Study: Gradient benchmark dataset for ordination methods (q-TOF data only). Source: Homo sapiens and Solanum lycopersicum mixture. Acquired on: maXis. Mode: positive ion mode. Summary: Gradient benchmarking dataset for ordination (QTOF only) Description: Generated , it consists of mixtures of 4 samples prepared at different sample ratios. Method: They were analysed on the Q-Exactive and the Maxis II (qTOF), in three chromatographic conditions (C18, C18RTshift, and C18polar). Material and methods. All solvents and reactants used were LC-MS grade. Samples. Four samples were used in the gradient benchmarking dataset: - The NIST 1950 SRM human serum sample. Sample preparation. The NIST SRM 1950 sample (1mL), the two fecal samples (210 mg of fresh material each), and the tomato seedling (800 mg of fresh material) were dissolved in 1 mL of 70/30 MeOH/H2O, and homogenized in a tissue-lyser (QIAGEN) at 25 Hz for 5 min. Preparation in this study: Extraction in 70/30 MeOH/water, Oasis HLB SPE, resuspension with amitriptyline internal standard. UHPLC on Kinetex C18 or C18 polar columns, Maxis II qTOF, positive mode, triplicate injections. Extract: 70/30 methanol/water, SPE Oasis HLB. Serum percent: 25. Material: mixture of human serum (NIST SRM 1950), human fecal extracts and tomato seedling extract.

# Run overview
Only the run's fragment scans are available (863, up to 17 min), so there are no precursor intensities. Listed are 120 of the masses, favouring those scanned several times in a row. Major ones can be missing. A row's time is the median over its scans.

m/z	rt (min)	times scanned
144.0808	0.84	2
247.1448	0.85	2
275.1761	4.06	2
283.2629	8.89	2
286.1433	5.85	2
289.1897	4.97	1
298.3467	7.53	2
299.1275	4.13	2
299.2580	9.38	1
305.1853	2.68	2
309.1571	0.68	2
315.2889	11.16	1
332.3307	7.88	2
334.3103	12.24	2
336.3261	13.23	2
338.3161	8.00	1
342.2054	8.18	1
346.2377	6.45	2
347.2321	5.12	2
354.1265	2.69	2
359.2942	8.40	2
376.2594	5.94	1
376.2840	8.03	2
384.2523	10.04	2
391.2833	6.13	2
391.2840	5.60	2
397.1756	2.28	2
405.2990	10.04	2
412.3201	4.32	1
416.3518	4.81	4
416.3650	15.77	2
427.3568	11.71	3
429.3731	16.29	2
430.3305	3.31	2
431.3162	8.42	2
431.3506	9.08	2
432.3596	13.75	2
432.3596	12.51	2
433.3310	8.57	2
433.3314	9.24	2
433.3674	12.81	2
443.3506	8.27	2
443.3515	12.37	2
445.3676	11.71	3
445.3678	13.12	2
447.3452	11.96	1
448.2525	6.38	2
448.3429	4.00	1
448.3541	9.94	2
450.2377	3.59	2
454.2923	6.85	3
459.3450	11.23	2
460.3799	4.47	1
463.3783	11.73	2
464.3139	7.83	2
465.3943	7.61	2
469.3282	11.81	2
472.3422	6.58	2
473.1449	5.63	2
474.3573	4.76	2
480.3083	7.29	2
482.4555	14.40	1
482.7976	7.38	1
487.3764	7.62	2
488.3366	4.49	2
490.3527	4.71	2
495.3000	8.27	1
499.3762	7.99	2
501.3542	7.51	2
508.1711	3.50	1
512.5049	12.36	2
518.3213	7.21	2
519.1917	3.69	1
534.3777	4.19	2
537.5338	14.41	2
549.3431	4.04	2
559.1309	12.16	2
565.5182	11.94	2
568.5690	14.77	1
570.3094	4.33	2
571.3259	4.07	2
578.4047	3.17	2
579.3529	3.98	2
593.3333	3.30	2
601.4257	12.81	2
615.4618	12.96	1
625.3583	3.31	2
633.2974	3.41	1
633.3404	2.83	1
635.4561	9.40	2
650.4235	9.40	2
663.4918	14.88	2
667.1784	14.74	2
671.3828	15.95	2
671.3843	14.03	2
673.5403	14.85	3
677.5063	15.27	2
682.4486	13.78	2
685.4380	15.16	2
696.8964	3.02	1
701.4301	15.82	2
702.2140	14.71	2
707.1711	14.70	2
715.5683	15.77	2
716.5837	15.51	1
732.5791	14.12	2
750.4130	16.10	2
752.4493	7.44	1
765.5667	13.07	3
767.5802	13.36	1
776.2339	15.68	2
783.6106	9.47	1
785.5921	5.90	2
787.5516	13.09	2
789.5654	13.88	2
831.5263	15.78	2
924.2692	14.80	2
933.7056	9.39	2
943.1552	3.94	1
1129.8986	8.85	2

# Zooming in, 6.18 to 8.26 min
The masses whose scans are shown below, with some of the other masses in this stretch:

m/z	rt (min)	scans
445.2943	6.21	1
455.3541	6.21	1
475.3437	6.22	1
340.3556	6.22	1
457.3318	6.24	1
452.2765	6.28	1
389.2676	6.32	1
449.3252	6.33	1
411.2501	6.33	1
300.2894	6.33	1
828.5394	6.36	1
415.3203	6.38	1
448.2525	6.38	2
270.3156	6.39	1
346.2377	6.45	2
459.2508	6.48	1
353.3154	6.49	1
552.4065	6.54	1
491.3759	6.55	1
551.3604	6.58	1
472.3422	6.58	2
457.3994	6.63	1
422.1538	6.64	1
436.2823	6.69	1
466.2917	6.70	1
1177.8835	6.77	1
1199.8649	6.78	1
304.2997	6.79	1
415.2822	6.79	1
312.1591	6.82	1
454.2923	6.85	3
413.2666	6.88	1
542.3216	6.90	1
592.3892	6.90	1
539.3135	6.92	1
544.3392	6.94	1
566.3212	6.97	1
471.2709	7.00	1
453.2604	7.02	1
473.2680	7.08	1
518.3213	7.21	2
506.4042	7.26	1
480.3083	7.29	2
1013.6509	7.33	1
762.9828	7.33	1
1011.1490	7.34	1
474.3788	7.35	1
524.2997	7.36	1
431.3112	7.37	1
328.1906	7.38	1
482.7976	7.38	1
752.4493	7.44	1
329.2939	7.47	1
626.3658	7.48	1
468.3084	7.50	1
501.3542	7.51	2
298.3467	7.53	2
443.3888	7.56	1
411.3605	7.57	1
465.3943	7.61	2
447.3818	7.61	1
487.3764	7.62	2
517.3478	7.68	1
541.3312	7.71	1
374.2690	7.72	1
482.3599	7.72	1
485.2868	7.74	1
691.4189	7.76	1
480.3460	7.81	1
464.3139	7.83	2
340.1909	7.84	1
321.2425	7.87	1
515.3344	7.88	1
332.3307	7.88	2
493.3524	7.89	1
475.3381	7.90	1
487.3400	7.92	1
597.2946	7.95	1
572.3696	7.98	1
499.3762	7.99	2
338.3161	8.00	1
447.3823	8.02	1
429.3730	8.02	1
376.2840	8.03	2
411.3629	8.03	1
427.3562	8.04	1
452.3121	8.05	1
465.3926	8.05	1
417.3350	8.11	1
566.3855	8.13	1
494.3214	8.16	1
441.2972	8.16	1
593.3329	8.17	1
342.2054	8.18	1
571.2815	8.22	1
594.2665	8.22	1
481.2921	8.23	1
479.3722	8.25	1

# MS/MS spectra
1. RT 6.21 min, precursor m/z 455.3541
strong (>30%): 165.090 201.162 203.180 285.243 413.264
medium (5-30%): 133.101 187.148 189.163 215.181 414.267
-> Best ion formula, uncertain: C30H47O3+. A better scan would help confirm this.

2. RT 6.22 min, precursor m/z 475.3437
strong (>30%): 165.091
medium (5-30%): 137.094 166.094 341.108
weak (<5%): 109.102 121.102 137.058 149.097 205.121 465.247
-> Best ion formula, uncertain: C29H47O5+. Another ion of the same compound would help confirm this. (p = 0.60).
Peaks:
- 165.091 = C10H13O2+

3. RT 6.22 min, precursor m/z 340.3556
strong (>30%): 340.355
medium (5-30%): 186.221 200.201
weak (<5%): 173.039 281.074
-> Best ion formula, uncertain: C22H46NO+. (p = 0.85).
Peaks:
- 186.221 = C12H28N+
- 200.201 = C12H26NO+
- 340.355 = C22H46NO+ (precursor)
Chance of each structure:
- N-decyldodecanamide, CCCCCCCCCCCC(=O)NCCCCCCCCCC as [M+H]+: 0.06
- decanoyl-decyl-dimethylazanium, CCCCCCCCCC[N+](C)(C)C(=O)CCCCCCCCC as [M]+: 0.04
- none of these: 0.90

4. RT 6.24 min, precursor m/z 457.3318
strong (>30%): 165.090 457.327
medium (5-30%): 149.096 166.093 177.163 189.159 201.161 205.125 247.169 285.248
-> Fragments with one fitting formula: 149.096 C10H13O+.

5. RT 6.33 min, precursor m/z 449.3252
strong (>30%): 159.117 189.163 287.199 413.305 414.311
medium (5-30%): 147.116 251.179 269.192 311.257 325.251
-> Likely formula C27H44O5 ([M+H]+, ion C27H45O5+). (p = 0.83).
Peaks:
- 147.116 = C11H15+
- 159.117 = C12H15+
- 189.163 = C14H21+
- 287.199 = C19H27O2+
- 311.257 = C19H35O3+
- 413.305 = C27H41O3+ (2 H2O lost)

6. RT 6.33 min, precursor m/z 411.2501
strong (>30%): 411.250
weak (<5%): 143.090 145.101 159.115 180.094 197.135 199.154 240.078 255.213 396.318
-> Best ion formula, uncertain: C24H36NaO4+.

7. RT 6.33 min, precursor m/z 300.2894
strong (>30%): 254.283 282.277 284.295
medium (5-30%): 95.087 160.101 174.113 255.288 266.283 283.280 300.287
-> Likely formula C18H37NO2 ([M+H]+, ion C18H38NO2+). (p = 0.87).
Peaks:
- 254.283 = C17H36N+ (CH2O2 lost)
- 282.277 = C18H36NO+ (H2O lost)
- 300.287 = C18H38NO2+ (precursor)

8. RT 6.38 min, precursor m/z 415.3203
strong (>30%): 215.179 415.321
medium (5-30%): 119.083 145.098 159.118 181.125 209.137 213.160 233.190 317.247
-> Ion formula C27H43O3+; adduct and structure open. (p = 0.97).
Peaks:
- 215.179 = C16H23+
- 233.190 = C16H25O+
- 317.247 = C21H33O2+ (C6H10O lost)
- 415.321 = C27H43O3+ (precursor)

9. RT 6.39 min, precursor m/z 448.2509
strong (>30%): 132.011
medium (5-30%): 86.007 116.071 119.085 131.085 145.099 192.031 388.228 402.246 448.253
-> Mass differences fit CH2O2 to 402.246, C2H4O2 to 388.228. Fragments with one fitting formula: 131.085 C10H11+, 119.085 C9H11+, 116.071 C5H10NO2+.

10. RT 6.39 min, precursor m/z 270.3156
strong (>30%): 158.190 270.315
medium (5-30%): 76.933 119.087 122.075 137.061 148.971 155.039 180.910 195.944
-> Ion formula C18H40N+; adduct and structure open.

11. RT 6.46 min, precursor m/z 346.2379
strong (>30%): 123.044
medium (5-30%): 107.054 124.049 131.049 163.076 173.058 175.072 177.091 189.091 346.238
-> Ion formula C21H32NO3+; adduct and structure open. (p = 0.99).
Peaks:
- 123.044 = C7H7O2+
- 131.049 = C9H7O+
- 177.091 = C11H13O2+
- 189.091 = C12H13O2+
- 346.238 = C21H32NO3+ (precursor)

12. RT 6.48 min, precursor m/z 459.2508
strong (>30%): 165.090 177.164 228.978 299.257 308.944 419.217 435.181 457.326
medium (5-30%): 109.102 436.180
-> Fragments with one fitting formula: 109.102 C8H13+.

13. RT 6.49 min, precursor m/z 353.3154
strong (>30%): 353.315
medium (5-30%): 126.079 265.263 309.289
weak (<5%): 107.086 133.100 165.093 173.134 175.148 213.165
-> Best ion formula, uncertain: C21H41N2O2+. (p = 0.56).
Peaks:
- 107.086 = C8H11+
- 175.148 = C13H19+
- 265.263 = C17H33N2+ (C4H8O2 lost)
- 309.289 = C19H37N2O+ (C2H4O lost)
- 353.315 = C21H41N2O2+ (precursor)

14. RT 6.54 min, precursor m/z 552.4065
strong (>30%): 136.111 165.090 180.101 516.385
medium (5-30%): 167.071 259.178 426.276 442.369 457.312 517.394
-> Mass differences fit 2 H2O to 516.385. Fragments with one fitting formula: 136.111 C9H14N+.

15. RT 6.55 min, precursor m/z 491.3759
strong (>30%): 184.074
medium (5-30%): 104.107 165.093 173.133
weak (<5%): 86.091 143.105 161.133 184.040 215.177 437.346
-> Fragments with one fitting formula: 173.133 C13H17+, 104.107 C5H14NO+. Often a marker: 104.107 (choline); isomers are possible.

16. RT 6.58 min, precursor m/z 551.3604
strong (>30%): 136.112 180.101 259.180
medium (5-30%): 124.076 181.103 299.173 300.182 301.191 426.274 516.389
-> Fragments with one fitting formula: 136.112 C9H14N+, 124.076 C7H10NO+.

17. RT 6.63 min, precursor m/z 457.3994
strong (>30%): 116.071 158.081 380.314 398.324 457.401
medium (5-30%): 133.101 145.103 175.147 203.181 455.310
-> Mass differences fit C3H9N to 398.324. Fragments with one fitting formula: 133.101 C10H13+, 116.071 C5H10NO2+. Tentative formulas, best first: C26H53N2O4+ 0.30.

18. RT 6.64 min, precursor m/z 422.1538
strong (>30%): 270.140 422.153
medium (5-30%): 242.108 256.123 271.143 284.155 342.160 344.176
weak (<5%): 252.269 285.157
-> [M+H]+ of C20H24FN3O4S; a weak lead is CC(C)c1nc(N(C)S(C)(=O)=O)nc(-c2ccc(F)cc2)c1C=CC1OCCO1 or something close to it. (p = 0.52).
Peaks:
- 242.108 = C14H13FN3+
- 256.123 = C15H15FN3+
- 270.140 = C16H17FN3+
- 284.155 = C17H19FN3+
- 342.160 = C19H21FN3O2+ (CH4O2S lost)
- 344.176 = C19H23FN3O2+ (CH2O2S lost)
- 422.153 = C20H25FN3O4S+ (precursor)

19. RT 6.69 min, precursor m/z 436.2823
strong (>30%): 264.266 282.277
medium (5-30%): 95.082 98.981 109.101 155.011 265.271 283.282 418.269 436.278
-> Best ion formula, uncertain: C21H43NO6P+. A better scan would help confirm this.

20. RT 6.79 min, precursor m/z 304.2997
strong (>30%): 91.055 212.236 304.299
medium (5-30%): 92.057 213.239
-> Ion formula C21H38N+; adduct and structure open. (p = 1.00). Class: Benzene and substituted derivatives.
Peaks:
- 91.055 = C7H7+
- 212.236 = C14H30N+ (C7H8 lost)
- 304.299 = C21H38N+ (precursor)

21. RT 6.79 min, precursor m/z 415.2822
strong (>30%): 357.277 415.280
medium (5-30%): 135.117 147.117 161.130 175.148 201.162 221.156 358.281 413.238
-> Tentative: Deoxycholic acid (C24H40O4, [M+Na]+), CC(CCC(=O)O)C1CCC2C3CCC4CC(O)CCC4(C)C3CC(O)C12C, or a close isomer. The spectrum does not separate it from ChenoDeoxyCholic acid (CC(CCC(=O)O)C1CCC2C3C(O)CC4CC(O)CCC4(C)C3CCC12C). Class: Steroids and steroid derivatives.
Peaks:
- 135.117 = C10H15+
- 147.117 = C11H15+
- 175.148 = C13H19+
- 415.280 = C24H40NaO4+ (precursor)

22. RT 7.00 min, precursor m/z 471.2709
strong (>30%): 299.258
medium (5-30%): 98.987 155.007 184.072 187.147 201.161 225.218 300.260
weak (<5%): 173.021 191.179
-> [M+H]+ of LPG 15:0, C21H43O9P. (p = 0.91).
Peaks:
- 173.021 = C3H10O6P+
- 187.147 = C14H19+
- 299.258 = C18H35O3+

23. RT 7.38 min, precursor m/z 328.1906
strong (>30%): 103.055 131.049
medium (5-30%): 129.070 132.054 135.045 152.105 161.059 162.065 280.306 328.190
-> Ion formula C20H26NO3+; adduct and structure open. (p = 1.00). Class: Benzodioxoles.
Peaks:
- 103.055 = C8H7+
- 129.070 = C10H9+
- 131.049 = C9H7O+
- 135.045 = C8H7O2+
- 161.059 = C10H9O2+
- 328.190 = C20H26NO3+ (precursor)

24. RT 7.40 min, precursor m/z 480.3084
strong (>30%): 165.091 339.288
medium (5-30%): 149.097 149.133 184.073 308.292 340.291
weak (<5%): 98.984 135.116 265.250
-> Ion formula C23H47NO7P+; adduct and structure open. (p = 1.00). Class: Glycerophospholipids.
Peaks:
- 98.984 = H4O4P+
- 135.116 = C10H15+
- 149.097 = C10H13O+
- 149.133 = C11H17+
- 165.091 = C10H13O2+
- 184.073 = C5H15NO4P+
- 339.288 = C21H39O3+

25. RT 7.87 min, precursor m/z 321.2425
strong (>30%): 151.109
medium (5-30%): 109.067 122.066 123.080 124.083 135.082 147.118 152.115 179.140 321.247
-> Ion formula C20H33O3+; adduct and structure open. A better scan would help confirm this. Some main peaks are unassigned, so the spectrum may be mixed.

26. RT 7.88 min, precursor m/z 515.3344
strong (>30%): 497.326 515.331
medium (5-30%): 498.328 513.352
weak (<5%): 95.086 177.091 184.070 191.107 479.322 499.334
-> Likely formula C29H48O6 ([M+Na]+, ion C29H48NaO6+). (p = 0.92).
Peaks:
- 95.086 = C7H11+
- 177.091 = C11H13O2+
- 191.107 = C12H15O2+
- 497.326 = C29H46NaO5+ (H2O lost)
- 515.331 = C29H48NaO6+ (precursor)

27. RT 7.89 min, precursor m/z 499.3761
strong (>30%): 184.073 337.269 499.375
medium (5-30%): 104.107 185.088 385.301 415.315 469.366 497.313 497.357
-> Mass differences fit CH2O to 469.366. Fragments with one fitting formula: 104.107 C5H14NO+. Often a marker: 104.107 (choline); isomers are possible.

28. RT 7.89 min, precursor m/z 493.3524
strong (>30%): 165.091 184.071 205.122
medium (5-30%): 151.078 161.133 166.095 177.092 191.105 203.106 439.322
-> Elutes with scan 26, and the two masses fit one molecule, C29H48O6, as [M+Na]+ there and [M+H]+ here. Without that clue: Mass differences fit 3 H2O to 439.322. Fragments with one fitting formula: 161.133 C12H17+.

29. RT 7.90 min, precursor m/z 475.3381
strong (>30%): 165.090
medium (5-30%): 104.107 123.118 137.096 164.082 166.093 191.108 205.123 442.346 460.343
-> Best ion formula, uncertain: C29H47O5+. A better scan would help confirm this. (p = 0.87).
Peaks:
- 137.096 = C9H13O+
- 164.082 = C10H12O2+•
- 165.090 = C10H13O2+
- 205.123 = C13H17O2+

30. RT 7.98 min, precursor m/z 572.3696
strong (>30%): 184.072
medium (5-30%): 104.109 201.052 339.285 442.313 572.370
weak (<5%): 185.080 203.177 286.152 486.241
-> Likely formula C30H54NO7P ([M+H]+, ion C30H55NO7P+). (p = 0.91). Class: Glycerophospholipids. A better scan would help confirm this.
Peaks:
- 184.072 = C5H15NO4P+
- 185.080 = C9H13O4+
- 201.052 = C5H14O6P+
- 572.370 = C30H55NO7P+ (precursor)

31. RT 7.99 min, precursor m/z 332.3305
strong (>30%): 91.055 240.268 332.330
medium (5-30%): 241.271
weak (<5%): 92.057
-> [M]+ of C23H42N; a weak lead is dodecyl-[(4-ethylphenyl)methyl]-dimethylazanium, CCCCCCCCCCCC[N+](C)(C)Cc1ccc(CC)cc1 or something close to it. A better scan would help confirm this. (p = 0.54).
Peaks:
- 240.268 = C16H34N+ (C7H8 lost)
- 332.330 = C23H42N+ (precursor)

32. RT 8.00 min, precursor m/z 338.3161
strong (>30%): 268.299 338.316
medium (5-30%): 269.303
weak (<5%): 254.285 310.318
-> Tentative formulas, best first: C20H40N3O+ 0.52. If right, neutral C20H39N3O, [M+H]+. If C20H40N3O+: peaks explained: 268.299 C18H38N+, 254.285 C17H36N+.

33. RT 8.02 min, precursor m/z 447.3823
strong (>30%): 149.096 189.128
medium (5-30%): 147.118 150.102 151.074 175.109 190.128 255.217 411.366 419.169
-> Likely formula C29H50O3 ([M+H]+, ion C29H51O3+). (p = 0.92). Class: Prenol lipids.
Peaks:
- 149.096 = C10H13O+
- 151.074 = C9H11O2+
- 189.128 = C13H17O+
Chance of each structure for C29H50O3 [M+H]+:
- 13-hydroxy-alpha-tocopherol, Cc1c(C)c2c(c(C)c1O)CCC(C)(CCCC(C)CCCC(C)CCCC(C)CO)O2: 0.07
- Cc1c(C)c2c(c(C)c1O)CCC(C)(CCCC(C)CCCC(C)CCCC(C)(C)O)O2: 0.05
- Tocopherylquinone, CC1=C(C)C(=O)C(CCC(C)(O)CCCC(C)CCCC(C)CCCC(C)C)=C(C)C1=O: 0.03
- none of these: 0.85

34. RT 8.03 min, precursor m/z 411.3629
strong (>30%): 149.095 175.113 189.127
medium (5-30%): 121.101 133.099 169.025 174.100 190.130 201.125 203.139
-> Elutes with scan 33, and the two masses fit one molecule, C29H50O3, as [M+H]+ there and [M+H-2H2O]+ here. The ion is then C29H47O+.
Peaks:
- 121.101 = C9H13+
- 149.095 = C10H13O+
- 189.127 = C13H17O+
Chance of each structure for C29H46O [M+H]+:
- Stigmasta-4,6-dien-3-one, CCC(CCC(C)C1CCC2C3C=CC4=CC(=O)CCC4(C)C3CCC12C)C(C)C: 0.10
- none of these: 0.90

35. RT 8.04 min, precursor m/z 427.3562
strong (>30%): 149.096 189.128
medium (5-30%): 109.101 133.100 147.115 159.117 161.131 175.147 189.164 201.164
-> Likely formula C29H46O2 ([M+H]+, ion C29H47O2+). (p = 0.81).
Peaks:
- 109.101 = C8H13+
- 133.100 = C10H13+
- 149.096 = C10H13O+
- 159.117 = C12H15+
- 175.147 = C13H19+
- 189.128 = C13H17O+
- 189.164 = C14H21+
- 201.164 = C15H21+

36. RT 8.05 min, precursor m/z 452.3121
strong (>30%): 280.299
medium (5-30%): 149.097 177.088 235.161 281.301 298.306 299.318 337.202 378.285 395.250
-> Best ion formula, uncertain: C22H47NO6P+. (p = 0.66).
Peaks:
- 280.299 = C19H38N+

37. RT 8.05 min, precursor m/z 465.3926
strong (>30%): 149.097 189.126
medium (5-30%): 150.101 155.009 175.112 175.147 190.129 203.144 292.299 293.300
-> Likely formula C29H52O4 ([M+H]+, ion C29H53O4+). A better scan would help confirm this. (p = 0.72).
Peaks:
- 149.097 = C10H13O+
- 175.112 = C12H15O+
- 175.147 = C13H19+
- 189.126 = C13H17O+
- 203.144 = C14H19O+

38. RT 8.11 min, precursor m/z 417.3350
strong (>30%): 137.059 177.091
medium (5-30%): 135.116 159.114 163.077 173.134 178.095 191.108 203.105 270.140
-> Likely formula C27H44O3 ([M+H]+, ion C27H45O3+). (p = 0.75). Class: Prenol lipids.
Peaks:
- 137.059 = C8H9O2+
- 177.091 = C11H13O2+
- 203.105 = C13H15O2+
Chance of each structure for C27H44O3 [M+H]+:
- Calcitriol, C=C1C(=CC=C2CCCC3(C)C2CCC3C(C)CCCC(C)(C)O)CC(O)CC1O: 0.07
- Secalciferol, C=C1CCC(O)CC1=CC=C1CCCC2(C)C1CCC2C(C)CCC(O)C(C)(C)O: 0.03
- none of these: 0.90

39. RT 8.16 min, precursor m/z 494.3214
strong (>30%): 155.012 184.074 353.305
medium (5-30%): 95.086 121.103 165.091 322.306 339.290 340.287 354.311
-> Best ion formula, uncertain: C24H49NO7P+. (p = 0.61).
Peaks:
- 165.091 = C10H13O2+
- 184.074 = C5H15NO4P+
- 339.290 = C21H39O3+
- 353.305 = C22H41O3+

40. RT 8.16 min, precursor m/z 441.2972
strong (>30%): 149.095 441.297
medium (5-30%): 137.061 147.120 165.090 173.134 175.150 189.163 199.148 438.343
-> Best ion formula, uncertain: C28H41O4+. A better scan would help confirm this.

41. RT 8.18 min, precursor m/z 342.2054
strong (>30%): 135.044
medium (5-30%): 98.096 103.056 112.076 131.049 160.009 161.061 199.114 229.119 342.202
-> Ion formula C21H28NO3+; adduct and structure open. (p = 0.97). Class: Benzodioxoles. A better scan would help confirm this.
Peaks:
- 98.096 = C6H12N+
- 112.076 = C6H10NO+
- 131.049 = C9H7O+
- 135.044 = C8H7O2+
- 342.202 = C21H28NO3+ (precursor)

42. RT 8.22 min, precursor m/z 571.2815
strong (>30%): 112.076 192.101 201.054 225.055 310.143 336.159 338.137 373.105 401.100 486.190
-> [M+H]+ of C34H38N2O6; a weak lead is O=C(C1C=CC(c2ccc3c(c2)OCO3)C(C=Cc2ccc3c(c2)OCO3)C1C(=O)N1CCCCC1)N1CCCCC1 or something close to it. (p = 0.51). Class: Benzodioxoles.
Peaks:
- 112.076 = C6H10NO+
- 192.101 = C11H14NO2+
- 201.054 = C12H9O3+
- 225.055 = C14H9O3+
- 310.143 = C19H20NO3+
- 336.159 = C21H22NO3+
- 338.137 = C20H20NO4+
- 373.105 = C23H17O5+
- 401.100 = C24H17O6+
- 486.190 = C29H28NO6+ (C5H11N lost)
Chance of each structure for C34H38N2O6 [M+H]+:
- O=C(C1C=CC(c2ccc3c(c2)OCO3)C(C=Cc2ccc3c(c2)OCO3)C1C(=O)N1CCCCC1)N1CCCCC1: 0.15
- O=C(C1C=CC(c2ccc3c(c2)OCO3)C(C(=O)N2CCCCC2)C1C=Cc1ccc2c(c1)OCO2)N1CCCCC1: 0.13
- Pipercyclobutanamide A(rel), O=C(C=CC1C(C=Cc2ccc3c(c2)OCO3)C(C(=O)N2CCCCC2)C1c1ccc2c(c1)OCO2)N1CCCCC1: 0.05
- O=C(C=CC1C(c2ccc3c(c2)OCO3)C=CC(C(=O)N2CCCCC2)C1c1ccc2c(c1)OCO2)N1CCCCC1: 0.05
- O=C(C1C(C=Cc2ccc3c(c2)OCO3)C(C=Cc2ccc3c(c2)OCO3)C1C(=O)N1CCCCC1)N1CCCCC1: 0.03
- none of these: 0.59

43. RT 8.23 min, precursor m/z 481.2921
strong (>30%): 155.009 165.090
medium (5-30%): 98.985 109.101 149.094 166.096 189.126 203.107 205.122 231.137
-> Fragments with one fitting formula: 109.101 C8H13+.

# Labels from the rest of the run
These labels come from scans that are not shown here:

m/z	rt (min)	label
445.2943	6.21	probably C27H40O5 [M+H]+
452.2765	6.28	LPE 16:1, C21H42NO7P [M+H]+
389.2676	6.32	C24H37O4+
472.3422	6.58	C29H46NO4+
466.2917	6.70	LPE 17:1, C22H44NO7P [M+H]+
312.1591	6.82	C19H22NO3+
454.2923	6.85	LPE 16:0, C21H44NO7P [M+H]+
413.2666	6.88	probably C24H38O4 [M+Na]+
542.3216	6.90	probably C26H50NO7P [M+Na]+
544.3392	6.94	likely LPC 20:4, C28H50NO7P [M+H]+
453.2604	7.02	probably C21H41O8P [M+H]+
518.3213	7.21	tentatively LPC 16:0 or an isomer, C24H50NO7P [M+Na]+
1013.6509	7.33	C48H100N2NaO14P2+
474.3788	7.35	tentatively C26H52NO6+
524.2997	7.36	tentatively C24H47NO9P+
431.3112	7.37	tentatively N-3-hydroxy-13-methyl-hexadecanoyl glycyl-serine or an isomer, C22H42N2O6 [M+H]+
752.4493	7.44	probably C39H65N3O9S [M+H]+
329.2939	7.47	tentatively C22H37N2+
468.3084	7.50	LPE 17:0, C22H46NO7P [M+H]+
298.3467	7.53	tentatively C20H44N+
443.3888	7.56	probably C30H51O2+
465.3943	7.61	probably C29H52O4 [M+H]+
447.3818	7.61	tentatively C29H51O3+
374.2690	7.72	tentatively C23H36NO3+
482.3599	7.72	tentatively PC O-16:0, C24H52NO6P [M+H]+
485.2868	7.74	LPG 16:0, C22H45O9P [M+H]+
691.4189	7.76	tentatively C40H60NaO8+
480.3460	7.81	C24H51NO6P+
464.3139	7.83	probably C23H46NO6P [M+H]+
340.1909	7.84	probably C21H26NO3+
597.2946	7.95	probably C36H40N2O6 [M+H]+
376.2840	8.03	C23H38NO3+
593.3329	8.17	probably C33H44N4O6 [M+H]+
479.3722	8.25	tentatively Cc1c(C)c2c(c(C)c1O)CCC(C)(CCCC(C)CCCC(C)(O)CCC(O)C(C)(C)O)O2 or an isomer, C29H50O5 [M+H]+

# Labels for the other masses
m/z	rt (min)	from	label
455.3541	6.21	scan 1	tentatively C30H47O3+
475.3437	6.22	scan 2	tentatively C29H47O5+
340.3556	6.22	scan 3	tentatively C22H46NO+
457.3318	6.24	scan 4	unlabelled
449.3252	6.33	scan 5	probably C27H44O5 [M+H]+
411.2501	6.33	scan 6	tentatively C24H36NaO4+
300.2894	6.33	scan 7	probably C18H37NO2 [M+H]+
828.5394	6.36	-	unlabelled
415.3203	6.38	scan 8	C27H43O3+
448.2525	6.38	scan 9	unlabelled
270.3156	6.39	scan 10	probably C18H40N+
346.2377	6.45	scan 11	C21H32NO3+
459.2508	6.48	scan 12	unlabelled
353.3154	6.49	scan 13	tentatively C21H41N2O2+
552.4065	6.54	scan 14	unlabelled
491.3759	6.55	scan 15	unlabelled
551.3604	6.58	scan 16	unlabelled
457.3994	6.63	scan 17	unlabelled
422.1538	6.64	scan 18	tentatively CC(C)c1nc(N(C)S(C)(=O)=O)nc(-c2ccc(F)cc2)c1C=CC1OCCO1 or an isomer, C20H24FN3O4S [M+H]+
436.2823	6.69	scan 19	tentatively C21H43NO6P+
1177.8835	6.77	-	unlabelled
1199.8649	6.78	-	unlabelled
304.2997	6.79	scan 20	C21H38N+
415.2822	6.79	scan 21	tentatively Deoxycholic acid or an isomer, C24H40O4 [M+Na]+
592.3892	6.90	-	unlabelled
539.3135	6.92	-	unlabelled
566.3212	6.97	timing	probably [M+Na]+ of the molecule that gives 544.3392 (likely LPC 20:4)
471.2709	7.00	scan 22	LPG 15:0, C21H43O9P [M+H]+
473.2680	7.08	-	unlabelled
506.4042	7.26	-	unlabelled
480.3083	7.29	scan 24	C23H47NO7P+
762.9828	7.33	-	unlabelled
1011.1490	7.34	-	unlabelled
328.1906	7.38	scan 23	C20H26NO3+
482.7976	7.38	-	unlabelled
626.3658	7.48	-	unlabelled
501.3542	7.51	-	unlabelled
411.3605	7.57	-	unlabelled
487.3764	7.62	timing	probably [M+Na]+ of the molecule that gives 465.3943 (C29H52O4)
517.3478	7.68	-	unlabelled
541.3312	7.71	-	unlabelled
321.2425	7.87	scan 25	probably C20H33O3+ (the spectrum may be mixed)
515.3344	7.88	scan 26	probably C29H48O6 [M+Na]+
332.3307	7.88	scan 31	tentatively dodecyl-[(4-ethylphenyl)methyl]-dimethylazanium or an isomer, C23H42N [M]+, usually a lab contaminant
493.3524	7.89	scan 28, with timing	probably [M+H]+ of the molecule that gives 515.3344 (C29H48O6)
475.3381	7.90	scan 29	tentatively C29H47O5+
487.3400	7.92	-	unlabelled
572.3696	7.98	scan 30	probably C30H54NO7P [M+H]+
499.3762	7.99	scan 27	unlabelled
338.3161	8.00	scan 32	unlabelled
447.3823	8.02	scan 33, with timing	probably [M+H-H2O]+ of the molecule that gives 465.3926 (C29H52O4)
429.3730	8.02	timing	probably [M+H-2H2O]+ of the molecule that gives 465.3926 (C29H52O4)
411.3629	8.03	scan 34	tentatively C29H47O+
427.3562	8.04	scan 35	probably C29H46O2 [M+H]+
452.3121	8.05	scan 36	tentatively C22H47NO6P+
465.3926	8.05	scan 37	probably C29H52O4 [M+H]+
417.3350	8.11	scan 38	probably C27H44O3 [M+H]+
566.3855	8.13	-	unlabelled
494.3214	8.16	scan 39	tentatively C24H49NO7P+
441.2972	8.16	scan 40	tentatively C28H41O4+
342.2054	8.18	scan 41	probably C21H28NO3+
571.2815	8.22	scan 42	tentatively O=C(C1C=CC(c2ccc3c(c2)OCO3)C(C=Cc2ccc3c(c2)OCO3)C1C(=O)N1CCCCC1)N1CCCCC1 or an isomer, C34H38N2O6 [M+H]+
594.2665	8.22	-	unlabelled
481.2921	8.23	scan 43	unlabelled

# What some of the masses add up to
- At 6.94 min, 2 masses probably come from one molecule, likely LPC 20:4 (C28H50NO7P): 544.3392 [M+H]+ and 566.3212 [M+Na]+.
- At 7.61 min, 2 masses probably come from one molecule, C29H52O4: 465.3943 [M+H]+ and 487.3764 [M+Na]+.
- At 7.88 min, 2 masses probably come from one molecule, C29H48O6: 515.3344 [M+Na]+ and 493.3524 [M+H]+.
- At 8.05 min, 3 masses probably come from one molecule, C29H52O4: 465.3926 [M+H]+, 447.3823 [M+H-H2O]+ and 429.3730 [M+H-2H2O]+.